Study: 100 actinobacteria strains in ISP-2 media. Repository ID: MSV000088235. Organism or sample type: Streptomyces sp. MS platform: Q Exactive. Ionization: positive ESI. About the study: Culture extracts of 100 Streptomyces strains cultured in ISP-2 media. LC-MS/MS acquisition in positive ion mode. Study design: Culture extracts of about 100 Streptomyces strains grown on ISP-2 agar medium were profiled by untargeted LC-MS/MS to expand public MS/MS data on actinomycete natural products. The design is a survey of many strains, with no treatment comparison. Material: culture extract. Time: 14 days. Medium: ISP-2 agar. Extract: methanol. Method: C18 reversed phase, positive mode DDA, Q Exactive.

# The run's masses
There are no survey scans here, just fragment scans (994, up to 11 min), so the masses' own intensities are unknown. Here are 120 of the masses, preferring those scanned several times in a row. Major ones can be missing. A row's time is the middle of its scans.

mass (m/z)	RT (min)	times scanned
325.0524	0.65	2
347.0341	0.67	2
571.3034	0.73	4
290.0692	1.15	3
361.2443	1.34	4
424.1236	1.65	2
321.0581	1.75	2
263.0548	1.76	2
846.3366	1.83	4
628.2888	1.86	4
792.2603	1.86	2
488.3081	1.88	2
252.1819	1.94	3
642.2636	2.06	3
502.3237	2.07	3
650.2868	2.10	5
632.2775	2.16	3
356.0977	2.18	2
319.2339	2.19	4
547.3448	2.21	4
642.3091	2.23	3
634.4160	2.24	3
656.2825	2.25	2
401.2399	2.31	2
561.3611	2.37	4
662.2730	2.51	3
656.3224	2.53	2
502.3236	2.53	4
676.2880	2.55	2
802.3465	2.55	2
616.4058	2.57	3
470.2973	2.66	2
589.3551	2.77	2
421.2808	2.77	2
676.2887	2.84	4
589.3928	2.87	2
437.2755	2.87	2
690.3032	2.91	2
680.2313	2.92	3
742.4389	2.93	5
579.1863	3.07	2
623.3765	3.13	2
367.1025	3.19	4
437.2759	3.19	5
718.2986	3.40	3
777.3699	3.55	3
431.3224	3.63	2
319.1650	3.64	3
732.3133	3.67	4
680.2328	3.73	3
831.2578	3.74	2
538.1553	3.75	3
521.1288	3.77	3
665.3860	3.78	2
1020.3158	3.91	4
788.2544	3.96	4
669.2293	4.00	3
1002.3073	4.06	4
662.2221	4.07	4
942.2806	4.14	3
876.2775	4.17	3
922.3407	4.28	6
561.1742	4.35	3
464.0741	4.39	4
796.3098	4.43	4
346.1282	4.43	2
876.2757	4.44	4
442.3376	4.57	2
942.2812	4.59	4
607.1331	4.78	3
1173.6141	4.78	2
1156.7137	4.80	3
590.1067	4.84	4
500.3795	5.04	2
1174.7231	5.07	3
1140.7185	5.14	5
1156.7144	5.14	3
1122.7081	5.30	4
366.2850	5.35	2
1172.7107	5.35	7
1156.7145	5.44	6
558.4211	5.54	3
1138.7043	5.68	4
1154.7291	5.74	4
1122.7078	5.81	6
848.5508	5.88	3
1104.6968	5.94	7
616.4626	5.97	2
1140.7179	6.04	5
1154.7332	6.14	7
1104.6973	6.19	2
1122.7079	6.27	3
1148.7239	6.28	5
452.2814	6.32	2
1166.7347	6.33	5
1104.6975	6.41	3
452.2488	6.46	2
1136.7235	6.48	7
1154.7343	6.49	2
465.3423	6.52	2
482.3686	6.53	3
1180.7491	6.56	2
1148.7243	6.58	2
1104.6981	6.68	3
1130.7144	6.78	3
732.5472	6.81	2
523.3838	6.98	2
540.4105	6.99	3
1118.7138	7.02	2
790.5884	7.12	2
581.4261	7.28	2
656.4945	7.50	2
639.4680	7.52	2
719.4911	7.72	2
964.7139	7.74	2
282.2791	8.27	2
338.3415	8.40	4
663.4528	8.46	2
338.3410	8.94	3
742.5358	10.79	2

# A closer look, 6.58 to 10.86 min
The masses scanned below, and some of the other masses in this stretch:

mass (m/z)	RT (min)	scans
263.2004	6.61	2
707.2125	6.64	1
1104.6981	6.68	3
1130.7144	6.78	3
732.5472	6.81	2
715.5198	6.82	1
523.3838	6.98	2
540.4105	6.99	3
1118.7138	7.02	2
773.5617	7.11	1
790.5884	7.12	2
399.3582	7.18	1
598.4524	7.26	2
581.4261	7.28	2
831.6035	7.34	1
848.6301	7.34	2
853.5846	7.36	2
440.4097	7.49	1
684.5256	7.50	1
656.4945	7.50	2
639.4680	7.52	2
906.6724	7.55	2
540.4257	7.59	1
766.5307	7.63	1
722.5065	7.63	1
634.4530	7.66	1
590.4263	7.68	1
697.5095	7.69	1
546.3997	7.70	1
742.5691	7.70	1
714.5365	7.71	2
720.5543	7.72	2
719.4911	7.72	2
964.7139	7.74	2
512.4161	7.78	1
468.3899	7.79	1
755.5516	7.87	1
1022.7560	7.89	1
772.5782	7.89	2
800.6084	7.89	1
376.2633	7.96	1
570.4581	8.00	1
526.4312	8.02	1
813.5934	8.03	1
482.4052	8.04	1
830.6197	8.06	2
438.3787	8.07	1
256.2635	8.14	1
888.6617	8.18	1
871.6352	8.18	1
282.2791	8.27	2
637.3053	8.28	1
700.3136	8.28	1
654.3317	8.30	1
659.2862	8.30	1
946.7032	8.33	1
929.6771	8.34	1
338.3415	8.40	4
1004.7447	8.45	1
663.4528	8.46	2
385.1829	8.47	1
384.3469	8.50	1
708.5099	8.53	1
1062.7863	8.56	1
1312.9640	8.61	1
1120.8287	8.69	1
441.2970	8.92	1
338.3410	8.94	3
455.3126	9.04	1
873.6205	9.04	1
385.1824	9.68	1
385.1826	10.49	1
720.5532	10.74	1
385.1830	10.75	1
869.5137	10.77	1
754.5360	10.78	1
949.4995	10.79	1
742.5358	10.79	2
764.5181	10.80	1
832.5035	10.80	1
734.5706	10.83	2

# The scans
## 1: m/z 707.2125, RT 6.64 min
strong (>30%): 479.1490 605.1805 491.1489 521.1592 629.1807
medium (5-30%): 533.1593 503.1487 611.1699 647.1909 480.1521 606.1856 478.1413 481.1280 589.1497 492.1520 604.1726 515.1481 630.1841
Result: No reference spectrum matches. Candidate ion formulas, none certain: C40H35O12+, score 0.53. If right, neutral C40H34O12, [M+H]+. Assuming C40H35O12+: fragments: 647.1909 C38H31O10+, 629.1807 C38H29O9+, 611.1699 C38H27O8+, 605.1805 C36H29O9+, 589.1497 C35H25O9+, 533.1593 C33H25O7+, 521.1592 C32H25O7+, 515.1481 C33H23O6+, 503.1487 C32H23O6+, 491.1489 C31H23O6+, 481.1280 C29H21O7+, 479.1490 C30H23O6+. Precursor loses C2H4O2 to 647.1909.

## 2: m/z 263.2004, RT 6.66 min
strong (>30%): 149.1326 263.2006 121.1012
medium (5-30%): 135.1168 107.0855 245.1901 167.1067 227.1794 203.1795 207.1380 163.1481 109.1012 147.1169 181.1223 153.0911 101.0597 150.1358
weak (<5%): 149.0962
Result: The ion is C17H27O2+.
Peaks:
  m/z 263.2006 C17H27O2+ (precursor)
  m/z 245.1901 C17H25O+ (H2O lost)
  m/z 227.1794 C17H23+ (2 H2O lost)
  m/z 207.1380 C13H19O2+ (C4H8 lost)
  m/z 203.1795 C15H23+ (C2H4O2 lost)
  m/z 181.1223 C11H17O2+ (C6H10 lost)
  m/z 167.1067 C10H15O2+ (C7H12 lost)
  m/z 163.1481 C12H19+
  m/z 153.0911 C9H13O2+
  m/z 149.1326 C11H17+
  m/z 149.0962 C10H13O+
  m/z 147.1169 C11H15+
  m/z 135.1168 C10H15+
  m/z 121.1012 C9H13+
  m/z 109.1012 C8H13+
  m/z 107.0855 C8H11+
  m/z 101.0597 C5H9O2+

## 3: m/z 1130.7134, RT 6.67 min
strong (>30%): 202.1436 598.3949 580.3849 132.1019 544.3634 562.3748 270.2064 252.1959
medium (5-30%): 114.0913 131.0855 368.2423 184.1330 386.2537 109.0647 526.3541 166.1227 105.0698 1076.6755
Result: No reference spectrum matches. No formula scored well. Fragments with one fitting formula: 166.1227 C10H16NO+, 132.1019 C6H14NO2+, 131.0855 C10H11+, 114.0913 C6H12NO+, 109.0647 C7H9O+, 105.0698 C8H9+.

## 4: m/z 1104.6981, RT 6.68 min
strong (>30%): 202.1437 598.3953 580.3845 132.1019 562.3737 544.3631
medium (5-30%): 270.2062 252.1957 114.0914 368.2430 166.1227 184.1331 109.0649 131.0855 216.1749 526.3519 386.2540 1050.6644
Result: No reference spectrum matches. No formula scored well. Precursor loses 3 H2O to 1050.6644. Fragments with one fitting formula: 166.1227 C10H16NO+, 132.1019 C6H14NO2+, 131.0855 C10H11+, 114.0914 C6H12NO+, 109.0649 C7H9O+.

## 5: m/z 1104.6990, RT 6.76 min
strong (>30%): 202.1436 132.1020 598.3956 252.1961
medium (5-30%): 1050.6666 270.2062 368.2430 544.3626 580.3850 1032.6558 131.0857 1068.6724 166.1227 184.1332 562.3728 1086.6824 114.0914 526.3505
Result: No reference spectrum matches. No formula scored well. Precursor loses 3 H2O to 1050.6666. Fragments with one fitting formula: 166.1227 C10H16NO+, 132.1020 C6H14NO2+, 131.0857 C10H11+, 114.0914 C6H12NO+.

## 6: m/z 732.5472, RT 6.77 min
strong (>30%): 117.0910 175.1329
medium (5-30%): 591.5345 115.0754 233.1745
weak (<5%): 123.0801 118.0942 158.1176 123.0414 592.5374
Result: Likely PPG (12), CC(O)COC(C)COC(C)COC(C)COC(C)COC(C)COC(C)COC(C)COC(C)COC(C)COC(C)COC(C)CO (C36H74O13, [M+NH4]+). Class: Organooxygen compounds.
Peaks:
  m/z 233.1745 C12H25O4+
  m/z 175.1329 C9H19O3+
  m/z 123.0801 C8H11O+
  m/z 117.0910 C6H13O2+
  m/z 115.0754 C6H11O2+
Candidates for C36H74O13 [M+NH4]+, with the chance of each:
  0.86 PPG (12), CC(O)COC(C)COC(C)COC(C)COC(C)COC(C)COC(C)COC(C)COC(C)COC(C)COC(C)COC(C)CO
  0.14 none of these

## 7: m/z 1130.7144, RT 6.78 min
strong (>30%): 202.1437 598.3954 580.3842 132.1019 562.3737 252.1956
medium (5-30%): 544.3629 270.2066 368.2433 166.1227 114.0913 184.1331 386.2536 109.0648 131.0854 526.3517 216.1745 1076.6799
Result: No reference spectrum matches. No formula scored well. Precursor loses 3 H2O to 1076.6799. Fragments with one fitting formula: 166.1227 C10H16NO+, 132.1019 C6H14NO2+, 131.0854 C10H11+, 114.0913 C6H12NO+, 109.0648 C7H9O+.

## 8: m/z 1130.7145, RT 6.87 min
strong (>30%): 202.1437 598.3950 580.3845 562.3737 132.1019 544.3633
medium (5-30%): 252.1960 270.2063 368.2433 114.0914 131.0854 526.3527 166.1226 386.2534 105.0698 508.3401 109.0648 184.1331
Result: Ion C66H100NO14+, likely [2M+NH4]+ of C33H48O7; structure open. Another ion of the same compound would help confirm this.
Peaks:
  m/z 386.2534 C20H36NO6+
  m/z 368.2433 C20H34NO5+
  m/z 270.2063 C15H28NO3+
  m/z 252.1960 C15H26NO2+
  m/z 202.1437 C10H20NO3+
  m/z 184.1331 C10H18NO2+
  m/z 166.1226 C10H16NO+
  m/z 132.1019 C6H14NO2+
  m/z 131.0854 C10H11+
  m/z 114.0914 C6H12NO+
  m/z 109.0648 C7H9O+
  m/z 105.0698 C8H9+

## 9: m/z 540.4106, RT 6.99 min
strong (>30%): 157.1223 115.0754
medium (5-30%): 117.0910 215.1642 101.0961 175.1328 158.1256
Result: Ion C27H58NO9+, likely [M+NH4]+ of C27H54O9; structure open. Class: Organooxygen compounds.
Peaks:
  m/z 215.1642 C12H23O3+
  m/z 175.1328 C9H19O3+
  m/z 157.1223 C9H17O2+
  m/z 117.0910 C6H13O2+
  m/z 115.0754 C6H11O2+
  m/z 101.0961 C6H13O+
Candidates for C27H54O9 [M+NH4]+, with the chance of each:
  0.14 C=CCOCC(C)OCC(C)OCC(C)OCC(C)OCC(C)OCC(C)OCC(C)OCC(C)O (in silico)
  0.04 C=CCOC(C)COC(C)COC(C)COC(C)COC(C)COC(C)COC(C)COC(C)CO (in silico)
  0.82 none of these

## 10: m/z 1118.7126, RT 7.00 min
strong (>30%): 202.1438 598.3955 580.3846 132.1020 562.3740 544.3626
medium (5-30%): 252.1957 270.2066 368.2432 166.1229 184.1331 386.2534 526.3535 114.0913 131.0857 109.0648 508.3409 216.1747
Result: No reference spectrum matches. No formula scored well. Fragments with one fitting formula: 166.1229 C10H16NO+, 132.1020 C6H14NO2+, 131.0857 C10H11+, 114.0913 C6H12NO+, 109.0648 C7H9O+.

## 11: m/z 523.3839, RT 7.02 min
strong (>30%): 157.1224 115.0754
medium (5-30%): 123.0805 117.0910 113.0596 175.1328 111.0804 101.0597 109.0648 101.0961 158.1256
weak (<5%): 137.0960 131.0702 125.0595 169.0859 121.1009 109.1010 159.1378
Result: Appears at about the same time as scan 9, and the two masses fit one molecule, C27H54O9, as [M+NH4]+ there and [M+H]+ here. That would make the ion C27H55O9+.
Peaks:
  m/z 175.1328 C9H19O3+
  m/z 157.1224 C9H17O2+
  m/z 137.0960 C9H13O+
  m/z 131.0702 C6H11O3+
  m/z 123.0805 C8H11O+
  m/z 117.0910 C6H13O2+
  m/z 115.0754 C6H11O2+
  m/z 113.0596 C6H9O2+
  m/z 111.0804 C7H11O+
  m/z 109.0648 C7H9O+
  m/z 101.0961 C6H13O+
  m/z 101.0597 C5H9O2+

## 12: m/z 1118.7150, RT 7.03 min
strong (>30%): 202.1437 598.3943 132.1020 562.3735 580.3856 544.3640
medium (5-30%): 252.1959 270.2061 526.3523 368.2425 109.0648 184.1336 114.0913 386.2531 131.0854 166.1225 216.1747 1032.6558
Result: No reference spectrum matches. No formula scored well. Fragments with one fitting formula: 132.1020 C6H14NO2+, 131.0854 C10H11+, 114.0913 C6H12NO+, 109.0648 C7H9O+.

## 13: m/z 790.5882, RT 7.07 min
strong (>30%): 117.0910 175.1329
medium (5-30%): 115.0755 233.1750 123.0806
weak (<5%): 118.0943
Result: Likely CC(O)COC(C)COC(C)COC(C)COC(C)COC(C)COC(C)COC(C)COC(C)COC(C)COC(C)COC(C)COC(C)CO (C39H80O14, [M+NH4]+). Class: Organooxygen compounds.
Peaks:
  m/z 233.1750 C12H25O4+
  m/z 175.1329 C9H19O3+
  m/z 123.0806 C8H11O+
  m/z 117.0910 C6H13O2+
  m/z 115.0755 C6H11O2+
Candidates for C39H80O14 [M+NH4]+, with the chance of each:
  0.74 CC(O)COC(C)COC(C)COC(C)COC(C)COC(C)COC(C)COC(C)COC(C)COC(C)COC(C)COC(C)COC(C)CO
  0.26 none of these

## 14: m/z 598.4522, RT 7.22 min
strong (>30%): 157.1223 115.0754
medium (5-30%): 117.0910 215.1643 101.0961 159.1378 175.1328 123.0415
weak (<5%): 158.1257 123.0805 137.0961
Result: Ion C30H64NO10+, likely [M+NH4]+ of C30H60O10; structure open. Class: Organooxygen compounds.
Peaks:
  m/z 215.1643 C12H23O3+
  m/z 175.1328 C9H19O3+
  m/z 159.1378 C9H19O2+
  m/z 157.1223 C9H17O2+
  m/z 123.0805 C8H11O+
  m/z 117.0910 C6H13O2+
  m/z 115.0754 C6H11O2+
  m/z 101.0961 C6H13O+
Candidates for C30H60O10 [M+NH4]+, with the chance of each:
  0.09 C=CCOCC(C)OCC(C)OCC(C)OCC(C)OCC(C)OCC(C)OCC(C)OCC(C)OCC(C)O (in silico)
  0.06 C=CCOC(C)COC(C)COC(C)COC(C)COC(C)COC(C)COC(C)COC(C)COC(C)CO (in silico)
  0.85 none of these

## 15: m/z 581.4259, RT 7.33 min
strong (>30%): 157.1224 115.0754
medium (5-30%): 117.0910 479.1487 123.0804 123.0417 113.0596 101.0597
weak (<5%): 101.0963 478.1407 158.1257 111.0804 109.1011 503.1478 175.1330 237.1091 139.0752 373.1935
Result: Appears at about the same time as scan 14, and the two masses fit one molecule, C30H60O10, as [M+NH4]+ there and [M+H]+ here. The ion is then C30H61O10+.
Peaks:
  m/z 157.1224 C9H17O2+
  m/z 123.0804 C8H11O+
  m/z 117.0910 C6H13O2+
  m/z 115.0754 C6H11O2+
  m/z 113.0596 C6H9O2+
  m/z 111.0804 C7H11O+
  m/z 101.0963 C6H13O+
  m/z 101.0597 C5H9O2+
Candidates for C30H60O10 [M+H]+, with the chance of each:
  0.11 C=CCOCC(C)OCC(C)OCC(C)OCC(C)OCC(C)OCC(C)OCC(C)OCC(C)OCC(C)O (in silico)
  0.03 C=CCOC(C)COC(C)COC(C)COC(C)COC(C)COC(C)COC(C)COC(C)COC(C)CO (in silico)
  0.86 none of these

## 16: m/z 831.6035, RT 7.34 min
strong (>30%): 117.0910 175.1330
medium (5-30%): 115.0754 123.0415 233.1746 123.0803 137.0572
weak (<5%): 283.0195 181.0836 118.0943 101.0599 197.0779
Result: Tentatively CC(O)COC(C)COC(C)COC(C)COC(C)COC(C)COC(C)COC(C)COC(C)COC(C)COC(C)COC(C)COC(C)COC(C)CO (C42H86O15, [M+H]+). Class: Organooxygen compounds.
Peaks:
  m/z 233.1746 C12H25O4+
  m/z 175.1330 C9H19O3+
  m/z 123.0803 C8H11O+
  m/z 117.0910 C6H13O2+
  m/z 115.0754 C6H11O2+
Candidates for C42H86O15 [M+H]+, with the chance of each:
  0.57 CC(O)COC(C)COC(C)COC(C)COC(C)COC(C)COC(C)COC(C)COC(C)COC(C)COC(C)COC(C)COC(C)COC(C)CO
  0.43 none of these

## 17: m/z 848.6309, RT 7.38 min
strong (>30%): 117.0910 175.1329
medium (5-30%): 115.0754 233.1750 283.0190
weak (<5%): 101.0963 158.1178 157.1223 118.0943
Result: Elutes with scan 16, and the two masses fit one molecule, C42H86O15, as [M+H]+ there and [M+NH4]+ here. Likely CC(O)COC(C)COC(C)COC(C)COC(C)COC(C)COC(C)COC(C)COC(C)COC(C)COC(C)COC(C)COC(C)COC(C)CO (C42H86O15, [M+NH4]+). Class: Organooxygen compounds.
Peaks:
  m/z 233.1750 C12H25O4+
  m/z 175.1329 C9H19O3+
  m/z 158.1178 C8H16NO2+
  m/z 117.0910 C6H13O2+
  m/z 115.0754 C6H11O2+
  m/z 101.0963 C6H13O+
Candidates for C42H86O15 [M+NH4]+, with the chance of each:
  0.77 CC(O)COC(C)COC(C)COC(C)COC(C)COC(C)COC(C)COC(C)COC(C)COC(C)COC(C)COC(C)COC(C)COC(C)CO
  0.23 none of these

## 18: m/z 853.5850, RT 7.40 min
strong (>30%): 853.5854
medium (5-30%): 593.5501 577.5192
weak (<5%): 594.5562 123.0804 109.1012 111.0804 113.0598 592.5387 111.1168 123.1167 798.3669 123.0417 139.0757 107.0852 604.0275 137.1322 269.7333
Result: Comes out with scan 17, and the two masses fit one molecule, C42H86O15, as [M+NH4]+ there and [M+Na]+ here. Tentatively CC(O)COC(C)COC(C)COC(C)COC(C)COC(C)COC(C)COC(C)COC(C)COC(C)COC(C)COC(C)COC(C)COC(C)CO (C42H86O15, [M+Na]+). Another ion of the same compound would help confirm this.
Peaks:
  m/z 853.5854 C42H86NaO15+ (precursor)
  m/z 593.5501 C36H74NaO4+
  m/z 577.5192 C35H70NaO4+
  m/z 123.1167 C9H15+
  m/z 123.0804 C8H11O+
  m/z 113.0598 C6H9O2+
  m/z 111.1168 C8H15+
  m/z 111.0804 C7H11O+
  m/z 109.1012 C8H13+

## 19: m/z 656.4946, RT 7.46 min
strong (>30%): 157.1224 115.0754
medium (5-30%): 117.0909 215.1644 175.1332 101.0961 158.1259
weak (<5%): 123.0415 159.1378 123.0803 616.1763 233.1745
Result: Ion C33H70NO11+, likely [M+NH4]+ of C33H66O11; structure open.
Peaks:
  m/z 215.1644 C12H23O3+
  m/z 175.1332 C9H19O3+
  m/z 159.1378 C9H19O2+
  m/z 157.1224 C9H17O2+
  m/z 123.0803 C8H11O+
  m/z 117.0909 C6H13O2+
  m/z 115.0754 C6H11O2+
  m/z 101.0961 C6H13O+
Candidates for C33H66O11 [M+NH4]+, with the chance of each:
  0.09 C=CCOCC(C)OCC(C)OCC(C)OCC(C)OCC(C)OCC(C)OCC(C)OCC(C)OCC(C)OCC(C)O (in silico)
  0.06 C=CCOC(C)COC(C)COC(C)COC(C)COC(C)COC(C)COC(C)COC(C)COC(C)COC(C)CO (in silico)
  0.05 C=CCOCCCOCCCOCCCOCCCOCCCOCCCOCCCOCCCOCCCOCC(C)O
  0.03 CCC(C)(C)C(=O)OCC(C)OCC(C)OCC(C)OCC(C)OCC(C)OCC(C)OCC(C)OCC(C)OCC(C)O
  0.77 none of these

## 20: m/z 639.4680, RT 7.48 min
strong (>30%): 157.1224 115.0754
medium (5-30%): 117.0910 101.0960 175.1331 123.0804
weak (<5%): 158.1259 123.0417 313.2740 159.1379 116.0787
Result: Appears at about the same time as scan 19, and together they fit one molecule, C33H66O11, as [M+NH4]+ there and [M+H]+ here. So this ion is probably C33H67O11+.
Peaks:
  m/z 313.2740 C19H37O3+
  m/z 175.1331 C9H19O3+
  m/z 157.1224 C9H17O2+
  m/z 123.0804 C8H11O+
  m/z 117.0910 C6H13O2+
  m/z 115.0754 C6H11O2+
  m/z 101.0960 C6H13O+

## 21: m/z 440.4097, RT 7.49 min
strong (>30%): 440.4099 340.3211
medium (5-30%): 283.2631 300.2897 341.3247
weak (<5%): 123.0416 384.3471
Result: Ion C27H54NO3+, likely [M+H]+ of C27H53NO3; structure open.
Peaks:
  m/z 440.4099 C27H54NO3+ (precursor)
  m/z 340.3211 C21H42NO2+
  m/z 300.2897 C18H38NO2+
  m/z 283.2631 C18H35O2+
Candidates for C27H53NO3 [M+H]+, with the chance of each:
  0.21 CCCCCCCCCCCCCCCC(=O)OCCN1C(C)(C)CC(O)CC1(C)C (in silico)
  0.79 none of these

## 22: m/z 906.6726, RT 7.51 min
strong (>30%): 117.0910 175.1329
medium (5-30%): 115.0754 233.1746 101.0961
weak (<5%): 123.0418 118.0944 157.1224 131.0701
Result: Likely CC(O)COC(C)COC(C)COC(C)COC(C)COC(C)COC(C)COC(C)COC(C)COC(C)COC(C)COC(C)COC(C)COC(C)COC(C)CO (C45H92O16, [M+NH4]+). Class: Organooxygen compounds.
Peaks:
  m/z 233.1746 C12H25O4+
  m/z 175.1329 C9H19O3+
  m/z 117.0910 C6H13O2+
  m/z 115.0754 C6H11O2+
  m/z 101.0961 C6H13O+
Candidates for C45H92O16 [M+NH4]+, with the chance of each:
  0.75 CC(O)COC(C)COC(C)COC(C)COC(C)COC(C)COC(C)COC(C)COC(C)COC(C)COC(C)COC(C)COC(C)COC(C)COC(C)CO
  0.25 none of these

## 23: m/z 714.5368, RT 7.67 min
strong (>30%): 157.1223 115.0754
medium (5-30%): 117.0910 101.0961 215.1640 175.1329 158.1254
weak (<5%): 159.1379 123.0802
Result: Tentative composition C36H76NO12+.
Peaks:
  m/z 215.1640 C12H23O3+
  m/z 175.1329 C9H19O3+
  m/z 157.1223 C9H17O2+
  m/z 117.0910 C6H13O2+
  m/z 115.0754 C6H11O2+
  m/z 101.0961 C6H13O+
Candidates for C36H72O12 [M+NH4]+, with the chance of each:
  0.09 C=CCOCC(C)OCC(C)OCC(C)OCC(C)OCC(C)OCC(C)OCC(C)OCC(C)OCC(C)OCC(C)OCC(C)O (in silico)
  0.04 C=CCOC(C)COC(C)COC(C)COC(C)COC(C)COC(C)COC(C)COC(C)COC(C)COC(C)COC(C)CO (in silico)
  0.87 none of these

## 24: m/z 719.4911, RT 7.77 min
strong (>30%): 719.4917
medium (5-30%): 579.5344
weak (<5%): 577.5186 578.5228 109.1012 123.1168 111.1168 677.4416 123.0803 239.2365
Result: Tentative composition C42H71O7S+.

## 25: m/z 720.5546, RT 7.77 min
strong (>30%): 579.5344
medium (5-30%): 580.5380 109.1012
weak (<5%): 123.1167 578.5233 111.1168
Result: Fragments are those of a phosphatidylethanolamine. Mass fits PE 34:0, C39H78NO8P, as [M+H]+. Only the total of carbons and double bonds is known.
Peaks:
  m/z 579.5344 C37H71O4+
  m/z 123.1167 C9H15+
  m/z 109.1012 C8H13+

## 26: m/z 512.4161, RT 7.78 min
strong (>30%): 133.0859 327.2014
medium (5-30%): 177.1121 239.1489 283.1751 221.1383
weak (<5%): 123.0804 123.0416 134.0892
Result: Ion C26H58NO8+, likely [M+NH4]+ of C26H54O8; structure open. Class: Organooxygen compounds.
Peaks:
  m/z 327.2014 C14H31O8+
  m/z 283.1751 C12H27O7+
  m/z 239.1489 C10H23O6+
  m/z 221.1383 C10H21O5+
  m/z 177.1121 C8H17O4+
  m/z 133.0859 C6H13O3+
  m/z 123.0804 C8H11O+
Candidates for C26H54O8 [M+NH4]+, with the chance of each:
  0.38 Dodecylheptaglycol, CCCCCCCCCCCCOCCOCCOCCOCCOCCOCCOCCO
  0.04 CCCCCCCCCCC(C)OCCOCCOCCOCCOCCOCCOCCO (in silico)
  0.04 CCCCCCCC(CCCC)OCCOCCOCCOCCOCCOCCOCCO
  0.54 none of these

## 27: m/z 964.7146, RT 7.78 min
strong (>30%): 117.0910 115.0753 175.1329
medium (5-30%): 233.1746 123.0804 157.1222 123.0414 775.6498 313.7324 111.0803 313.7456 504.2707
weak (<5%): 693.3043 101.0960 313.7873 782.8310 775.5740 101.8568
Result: Likely CC(O)COC(C)COC(C)COC(C)COC(C)COC(C)COC(C)COC(C)COC(C)COC(C)COC(C)COC(C)COC(C)COC(C)COC(C)COC(C)CO (C48H98O17, [M+NH4]+). Class: Organooxygen compounds.
Peaks:
  m/z 233.1746 C12H25O4+
  m/z 175.1329 C9H19O3+
  m/z 157.1222 C9H17O2+
  m/z 123.0804 C8H11O+
  m/z 117.0910 C6H13O2+
  m/z 115.0753 C6H11O2+
  m/z 111.0803 C7H11O+
  m/z 101.0960 C6H13O+
Candidates for C48H98O17 [M+NH4]+, with the chance of each:
  0.72 CC(O)COC(C)COC(C)COC(C)COC(C)COC(C)COC(C)COC(C)COC(C)COC(C)COC(C)COC(C)COC(C)COC(C)COC(C)COC(C)CO
  0.28 none of these

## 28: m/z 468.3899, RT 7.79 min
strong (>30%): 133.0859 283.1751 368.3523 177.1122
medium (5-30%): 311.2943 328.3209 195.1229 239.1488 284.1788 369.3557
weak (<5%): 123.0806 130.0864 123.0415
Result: The ion is C24H54NO7+. Class: Organooxygen compounds.
Peaks:
  m/z 368.3523 C23H46NO2+
  m/z 283.1751 C12H27O7+
  m/z 239.1488 C10H23O6+
  m/z 195.1229 C8H19O5+
  m/z 123.0806 C8H11O+

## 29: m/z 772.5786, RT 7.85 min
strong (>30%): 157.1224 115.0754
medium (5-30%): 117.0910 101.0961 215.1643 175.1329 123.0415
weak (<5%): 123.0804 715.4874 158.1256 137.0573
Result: Tentative composition C39H82NO13+.
Peaks:
  m/z 215.1643 C12H23O3+
  m/z 175.1329 C9H19O3+
  m/z 157.1224 C9H17O2+
  m/z 123.0804 C8H11O+
  m/z 117.0910 C6H13O2+
  m/z 115.0754 C6H11O2+
  m/z 101.0961 C6H13O+
Candidates for C39H78O13 [M+NH4]+, with the chance of each:
  0.09 C=CCOCC(C)OCC(C)OCC(C)OCC(C)OCC(C)OCC(C)OCC(C)OCC(C)OCC(C)OCC(C)OCC(C)OCC(C)O (in silico)
  0.04 C=CCOC(C)COC(C)COC(C)COC(C)COC(C)COC(C)COC(C)COC(C)COC(C)COC(C)COC(C)COC(C)CO (in silico)
  0.87 none of these

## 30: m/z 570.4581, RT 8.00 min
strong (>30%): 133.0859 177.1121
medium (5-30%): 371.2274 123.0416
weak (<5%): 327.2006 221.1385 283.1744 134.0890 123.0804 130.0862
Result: Ion C29H64NO9+, likely [M+NH4]+ of C29H60O9; structure open. Class: Organooxygen compounds.
Peaks:
  m/z 371.2274 C16H35O9+
  m/z 327.2006 C14H31O8+
  m/z 283.1744 C12H27O7+
  m/z 221.1385 C10H21O5+
  m/z 177.1121 C8H17O4+
  m/z 133.0859 C6H13O3+
Candidates for C29H60O9 [M+NH4]+, with the chance of each:
  0.27 CCCCCCCCCCCC(C)OCCOCCOCCOCCOCCOCCOCCOCCO
  0.18 CCCCCCCCCCCCCOCCOCCOCCOCCOCCOCCOCCOCCO
  0.55 none of these

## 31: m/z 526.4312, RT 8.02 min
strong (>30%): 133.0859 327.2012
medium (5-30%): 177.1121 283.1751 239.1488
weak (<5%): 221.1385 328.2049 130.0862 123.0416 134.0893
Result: Ion C27H60NO8+, likely [M+NH4]+ of C27H56O8; structure open. Class: Organooxygen compounds.
Peaks:
  m/z 327.2012 C14H31O8+
  m/z 283.1751 C12H27O7+
  m/z 239.1488 C10H23O6+
Candidates for C27H56O8 [M+NH4]+, with the chance of each:
  0.17 CCCCCCCCCCCCCOCCOCCOCCOCCOCCOCCOCCO
  0.09 CCCCCCCCCCCC(C)OCCOCCOCCOCCOCCOCCOCCO (in silico)
  0.74 none of these

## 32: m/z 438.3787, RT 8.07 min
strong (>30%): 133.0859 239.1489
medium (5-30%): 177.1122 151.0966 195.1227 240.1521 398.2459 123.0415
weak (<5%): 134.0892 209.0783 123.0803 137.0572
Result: Ion C23H52NO6+, likely [M+NH4]+ of C23H48O6; structure open. Class: Organooxygen compounds.
Peaks:
  m/z 239.1489 C10H23O6+
  m/z 195.1227 C8H19O5+
  m/z 151.0966 C6H15O4+
Candidates for C23H48O6 [M+NH4]+, with the chance of each:
  0.13 2-[2-[2-[2-(2-tridecoxyethoxy)ethoxy]ethoxy]ethoxy]ethanol, CCCCCCCCCCCCCOCCOCCOCCOCCOCCO
  0.12 CCCCCCCCCCCC(C)OCCOCCOCCOCCOCCO (in silico)
  0.75 none of these

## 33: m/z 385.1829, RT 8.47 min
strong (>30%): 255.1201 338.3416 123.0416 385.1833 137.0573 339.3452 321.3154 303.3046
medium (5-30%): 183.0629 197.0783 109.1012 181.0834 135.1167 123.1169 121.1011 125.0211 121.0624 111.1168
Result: Ion C17H30NaO8+, likely [M+Na]+ of C17H30O8; structure open.
Peaks:
  m/z 385.1833 C17H30NaO8+ (precursor)
  m/z 255.1201 C11H20NaO5+
  m/z 197.0783 C8H14NaO4+
  m/z 183.0629 C7H12NaO4+
  m/z 181.0834 C8H14NaO3+
  m/z 137.0573 C6H10NaO2+
  m/z 135.1167 C10H15+
  m/z 125.0211 C4H6NaO3+
  m/z 123.1169 C9H15+
  m/z 123.0416 C5H8NaO2+
  m/z 121.1011 C9H13+
  m/z 121.0624 C6H10NaO+
  m/z 111.1168 C8H15+
  m/z 109.1012 C8H13+

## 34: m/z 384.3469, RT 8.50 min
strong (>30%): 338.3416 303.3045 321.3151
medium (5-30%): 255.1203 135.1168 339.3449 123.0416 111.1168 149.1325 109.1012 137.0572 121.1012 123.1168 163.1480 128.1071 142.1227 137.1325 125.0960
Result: Ion C23H46NO3+, likely [M+H]+ of C23H45NO3; structure open.
Peaks:
  m/z 338.3416 C22H44NO+ (CH2O2 lost)
  m/z 321.3151 C22H41O+ (CH5NO2 lost)
  m/z 303.3045 C22H39+
  m/z 163.1480 C12H19+
  m/z 149.1325 C11H17+
  m/z 142.1227 C8H16NO+
  m/z 137.1325 C10H17+
  m/z 135.1168 C10H15+
  m/z 128.1071 C7H14NO+
  m/z 125.0960 C8H13O+
  m/z 123.1168 C9H15+
  m/z 121.1012 C9H13+
  m/z 111.1168 C8H15+
  m/z 109.1012 C8H13+

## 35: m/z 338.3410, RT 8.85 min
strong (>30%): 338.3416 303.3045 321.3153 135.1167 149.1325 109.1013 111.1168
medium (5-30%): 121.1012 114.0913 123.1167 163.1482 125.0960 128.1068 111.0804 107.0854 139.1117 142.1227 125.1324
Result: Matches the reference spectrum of FA 22:1 amide: C22H43NO, ion [M+H]+. Double-bond position and branching are not determined. Compound class: fatty acid amide.
Peaks:
  m/z 338.3416 C22H44NO+ (precursor)
  m/z 321.3153 C22H41O+ (NH3 lost)
  m/z 303.3045 C22H39+ (H2O + NH3 lost)
  m/z 163.1482 C12H19+
  m/z 149.1325 C11H17+
  m/z 142.1227 C8H16NO+
  m/z 139.1117 C9H15O+
  m/z 135.1167 C10H15+
  m/z 128.1068 C7H14NO+
  m/z 125.1324 C9H17+
  m/z 123.1167 C9H15+
  m/z 121.1012 C9H13+
  m/z 114.0913 C6H12NO+
  m/z 111.1168 C8H15+
  m/z 109.1013 C8H13+

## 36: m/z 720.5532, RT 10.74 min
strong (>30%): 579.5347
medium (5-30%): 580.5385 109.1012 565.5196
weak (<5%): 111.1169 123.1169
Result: Level 3: PE 34:0 | C39H78NO8P | [M+H]+. Only the total of carbons and double bonds is known.
Peaks:
  m/z 579.5347 C37H71O4+
  m/z 565.5196 C36H69O4+
  m/z 111.1169 C8H15+
  m/z 109.1012 C8H13+

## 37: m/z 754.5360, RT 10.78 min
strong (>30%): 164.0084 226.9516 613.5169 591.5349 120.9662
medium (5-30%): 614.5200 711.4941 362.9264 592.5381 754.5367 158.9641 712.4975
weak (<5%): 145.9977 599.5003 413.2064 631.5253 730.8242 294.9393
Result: Ion C40H78NNaO8P+, likely [M+Na]+ of C40H78NO8P; structure open. Class: Glycerophospholipids.
Peaks:
  m/z 754.5367 C40H78NNaO8P+ (precursor)
  m/z 711.4941 C38H73NaO8P+ (C2H5N lost)
  m/z 613.5169 C38H70NaO4+
  m/z 599.5003 C37H68NaO4+
  m/z 413.2064 C19H35NaO6P+
  m/z 164.0084 C2H8NNaO4P+
  m/z 145.9977 C2H6NNaO3P+

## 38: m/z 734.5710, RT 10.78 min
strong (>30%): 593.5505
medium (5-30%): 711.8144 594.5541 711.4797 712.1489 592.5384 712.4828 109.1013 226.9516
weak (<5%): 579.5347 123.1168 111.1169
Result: [M+H]+ of PE 35:0, C40H80NO8P (rule-based lipid annotation). Sum composition; the individual chains are not resolved.
Peaks:
  m/z 593.5505 C38H73O4+
  m/z 579.5347 C37H71O4+
  m/z 123.1168 C9H15+
  m/z 109.1013 C8H13+

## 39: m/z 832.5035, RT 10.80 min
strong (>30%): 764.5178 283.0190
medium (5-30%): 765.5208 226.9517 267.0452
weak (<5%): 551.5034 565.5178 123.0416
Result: A weak lead: PI 32:1, C41H77O13P, [M+Na]+. The selected precursor is its M+1 isotope peak.

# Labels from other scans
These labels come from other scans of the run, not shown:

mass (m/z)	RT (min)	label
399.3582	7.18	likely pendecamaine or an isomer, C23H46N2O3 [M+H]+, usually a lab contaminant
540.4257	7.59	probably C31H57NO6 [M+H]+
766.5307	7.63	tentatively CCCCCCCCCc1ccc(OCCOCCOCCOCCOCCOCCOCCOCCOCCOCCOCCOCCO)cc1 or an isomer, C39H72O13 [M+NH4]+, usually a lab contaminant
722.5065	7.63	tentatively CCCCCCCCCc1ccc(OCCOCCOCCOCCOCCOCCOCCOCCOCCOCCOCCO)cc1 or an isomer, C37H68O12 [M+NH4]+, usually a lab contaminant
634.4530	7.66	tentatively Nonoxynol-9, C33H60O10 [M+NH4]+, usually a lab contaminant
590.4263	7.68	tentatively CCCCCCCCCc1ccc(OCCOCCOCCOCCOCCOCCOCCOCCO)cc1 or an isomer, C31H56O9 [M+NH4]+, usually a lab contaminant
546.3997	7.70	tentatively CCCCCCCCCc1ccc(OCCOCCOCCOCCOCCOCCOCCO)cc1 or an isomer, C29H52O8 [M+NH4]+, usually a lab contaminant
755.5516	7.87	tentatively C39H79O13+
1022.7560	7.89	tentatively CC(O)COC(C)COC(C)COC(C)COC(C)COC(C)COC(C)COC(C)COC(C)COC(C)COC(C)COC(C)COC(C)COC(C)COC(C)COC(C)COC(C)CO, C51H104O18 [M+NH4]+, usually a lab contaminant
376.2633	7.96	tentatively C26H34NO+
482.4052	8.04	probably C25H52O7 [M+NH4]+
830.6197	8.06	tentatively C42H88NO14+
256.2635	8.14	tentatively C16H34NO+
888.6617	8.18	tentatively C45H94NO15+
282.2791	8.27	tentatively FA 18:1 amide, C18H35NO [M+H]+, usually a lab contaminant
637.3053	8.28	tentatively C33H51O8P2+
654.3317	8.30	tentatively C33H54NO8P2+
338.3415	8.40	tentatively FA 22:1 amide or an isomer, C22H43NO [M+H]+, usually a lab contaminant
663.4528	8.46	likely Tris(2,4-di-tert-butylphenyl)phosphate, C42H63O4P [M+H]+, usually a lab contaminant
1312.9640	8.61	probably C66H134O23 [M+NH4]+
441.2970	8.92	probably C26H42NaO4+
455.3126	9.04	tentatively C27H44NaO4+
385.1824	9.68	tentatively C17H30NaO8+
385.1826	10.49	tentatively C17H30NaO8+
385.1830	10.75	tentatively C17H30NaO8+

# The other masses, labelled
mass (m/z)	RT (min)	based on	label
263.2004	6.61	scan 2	C17H27O2+
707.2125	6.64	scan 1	unassigned
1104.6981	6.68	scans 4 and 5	unassigned
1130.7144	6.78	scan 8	probably C33H48O7 [2M+NH4]+
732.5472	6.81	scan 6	likely PPG (12), C36H74O13 [M+NH4]+, usually a lab contaminant
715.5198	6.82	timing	probably [M+H]+ of the molecule that gives 732.5472 (likely PPG (12)), usually a lab contaminant
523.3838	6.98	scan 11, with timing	probably [M+H]+ of the molecule that gives 540.4105 (C27H54O9)
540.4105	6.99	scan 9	probably C27H54O9 [M+NH4]+
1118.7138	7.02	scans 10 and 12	unassigned
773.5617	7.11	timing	probably [M+H]+ of the molecule that gives 790.5884 (C39H80O14), usually a lab contaminant
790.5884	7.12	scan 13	likely CC(O)COC(C)COC(C)COC(C)COC(C)COC(C)COC(C)COC(C)COC(C)COC(C)COC(C)COC(C)COC(C)CO, C39H80O14 [M+NH4]+, usually a lab contaminant
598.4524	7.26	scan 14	probably C30H60O10 [M+NH4]+
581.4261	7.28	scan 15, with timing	probably [M+H]+ of the molecule that gives 598.4524 (C30H60O10)
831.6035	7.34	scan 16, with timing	probably [M+H]+ of the molecule that gives 848.6301 (C42H86O15), usually a lab contaminant
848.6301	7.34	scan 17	likely CC(O)COC(C)COC(C)COC(C)COC(C)COC(C)COC(C)COC(C)COC(C)COC(C)COC(C)COC(C)COC(C)COC(C)CO, C42H86O15 [M+NH4]+, usually a lab contaminant
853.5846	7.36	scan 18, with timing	probably [M+Na]+ of the molecule that gives 848.6301 (C42H86O15), usually a lab contaminant
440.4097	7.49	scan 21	probably C27H53NO3 [M+H]+
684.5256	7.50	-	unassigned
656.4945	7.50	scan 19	probably C33H66O11 [M+NH4]+
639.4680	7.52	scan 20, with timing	probably [M+H]+ of the molecule that gives 656.4945 (C33H66O11)
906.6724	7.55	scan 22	likely CC(O)COC(C)COC(C)COC(C)COC(C)COC(C)COC(C)COC(C)COC(C)COC(C)COC(C)COC(C)COC(C)COC(C)COC(C)CO, C45H92O16 [M+NH4]+, usually a lab contaminant
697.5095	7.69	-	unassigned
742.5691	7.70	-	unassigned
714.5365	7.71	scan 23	tentatively C36H76NO12+
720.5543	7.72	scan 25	PE 34:0, C39H78NO8P [M+H]+
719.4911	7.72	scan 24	tentatively C42H71O7S+
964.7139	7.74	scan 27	likely CC(O)COC(C)COC(C)COC(C)COC(C)COC(C)COC(C)COC(C)COC(C)COC(C)COC(C)COC(C)COC(C)COC(C)COC(C)COC(C)CO, C48H98O17 [M+NH4]+, usually a lab contaminant
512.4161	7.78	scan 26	probably C26H54O8 [M+NH4]+
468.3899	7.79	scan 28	C24H54NO7+
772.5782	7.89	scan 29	tentatively C39H82NO13+
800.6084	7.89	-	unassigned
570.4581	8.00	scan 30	probably C29H60O9 [M+NH4]+
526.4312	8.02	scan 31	probably C27H56O8 [M+NH4]+
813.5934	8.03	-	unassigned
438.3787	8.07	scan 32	probably C23H48O6 [M+NH4]+
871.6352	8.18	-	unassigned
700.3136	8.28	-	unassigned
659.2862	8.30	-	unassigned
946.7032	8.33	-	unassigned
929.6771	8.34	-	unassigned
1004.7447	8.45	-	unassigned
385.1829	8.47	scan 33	probably C17H30O8 [M+Na]+
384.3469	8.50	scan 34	probably C23H45NO3 [M+H]+
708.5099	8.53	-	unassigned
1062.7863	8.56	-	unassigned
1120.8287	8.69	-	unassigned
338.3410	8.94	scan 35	putatively FA 22:1 amide, C22H43NO [M+H]+, usually a lab contaminant
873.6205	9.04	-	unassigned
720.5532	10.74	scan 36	PE 34:0, C39H78NO8P [M+H]+
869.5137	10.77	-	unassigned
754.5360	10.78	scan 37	probably C40H78NO8P [M+Na]+
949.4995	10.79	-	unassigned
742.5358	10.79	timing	probably [M+Na]+ of the molecule that gives 720.5532 (PE 34:0)
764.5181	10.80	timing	probably [M+2Na-H]+ of the molecule that gives 720.5532 (PE 34:0)
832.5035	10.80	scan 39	perhaps an isotope peak of C41H77NaO13P+
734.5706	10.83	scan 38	PE 35:0, C40H80NO8P [M+H]+

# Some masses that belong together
- At 6.81 min, 2 masses probably come from one molecule, likely PPG (12) (C36H74O13), usually a lab contaminant: 732.5472 [M+NH4]+ and 715.5198 [M+H]+.
- At 6.99 min, 2 masses probably come from one molecule, C27H54O9: 540.4105 [M+NH4]+ and 523.3838 [M+H]+.
- At 7.12 min, 2 masses probably come from one molecule, likely CC(O)COC(C)COC(C)COC(C)COC(C)COC(C)COC(C)COC(C)COC(C)COC(C)COC(C)COC(C)COC(C)CO (C39H80O14), usually a lab contaminant: 790.5884 [M+NH4]+ and 773.5617 [M+H]+.
- At 7.26 min, 2 masses probably come from one molecule, C30H60O10: 598.4524 [M+NH4]+ and 581.4261 [M+H]+.
- At 7.34 min, 3 masses probably come from one molecule, likely CC(O)COC(C)COC(C)COC(C)COC(C)COC(C)COC(C)COC(C)COC(C)COC(C)COC(C)COC(C)COC(C)COC(C)CO (C42H86O15), usually a lab contaminant: 848.6301 [M+NH4]+, 831.6035 [M+H]+ and 853.5846 [M+Na]+.
- At 7.50 min, 2 masses probably come from one molecule, C33H66O11: 656.4945 [M+NH4]+ and 639.4680 [M+H]+.
- At 10.74 min, 3 masses probably come from one molecule, PE 34:0 (C39H78NO8P): 720.5532 [M+H]+, 742.5358 [M+Na]+ and 764.5181 [M+2Na-H]+.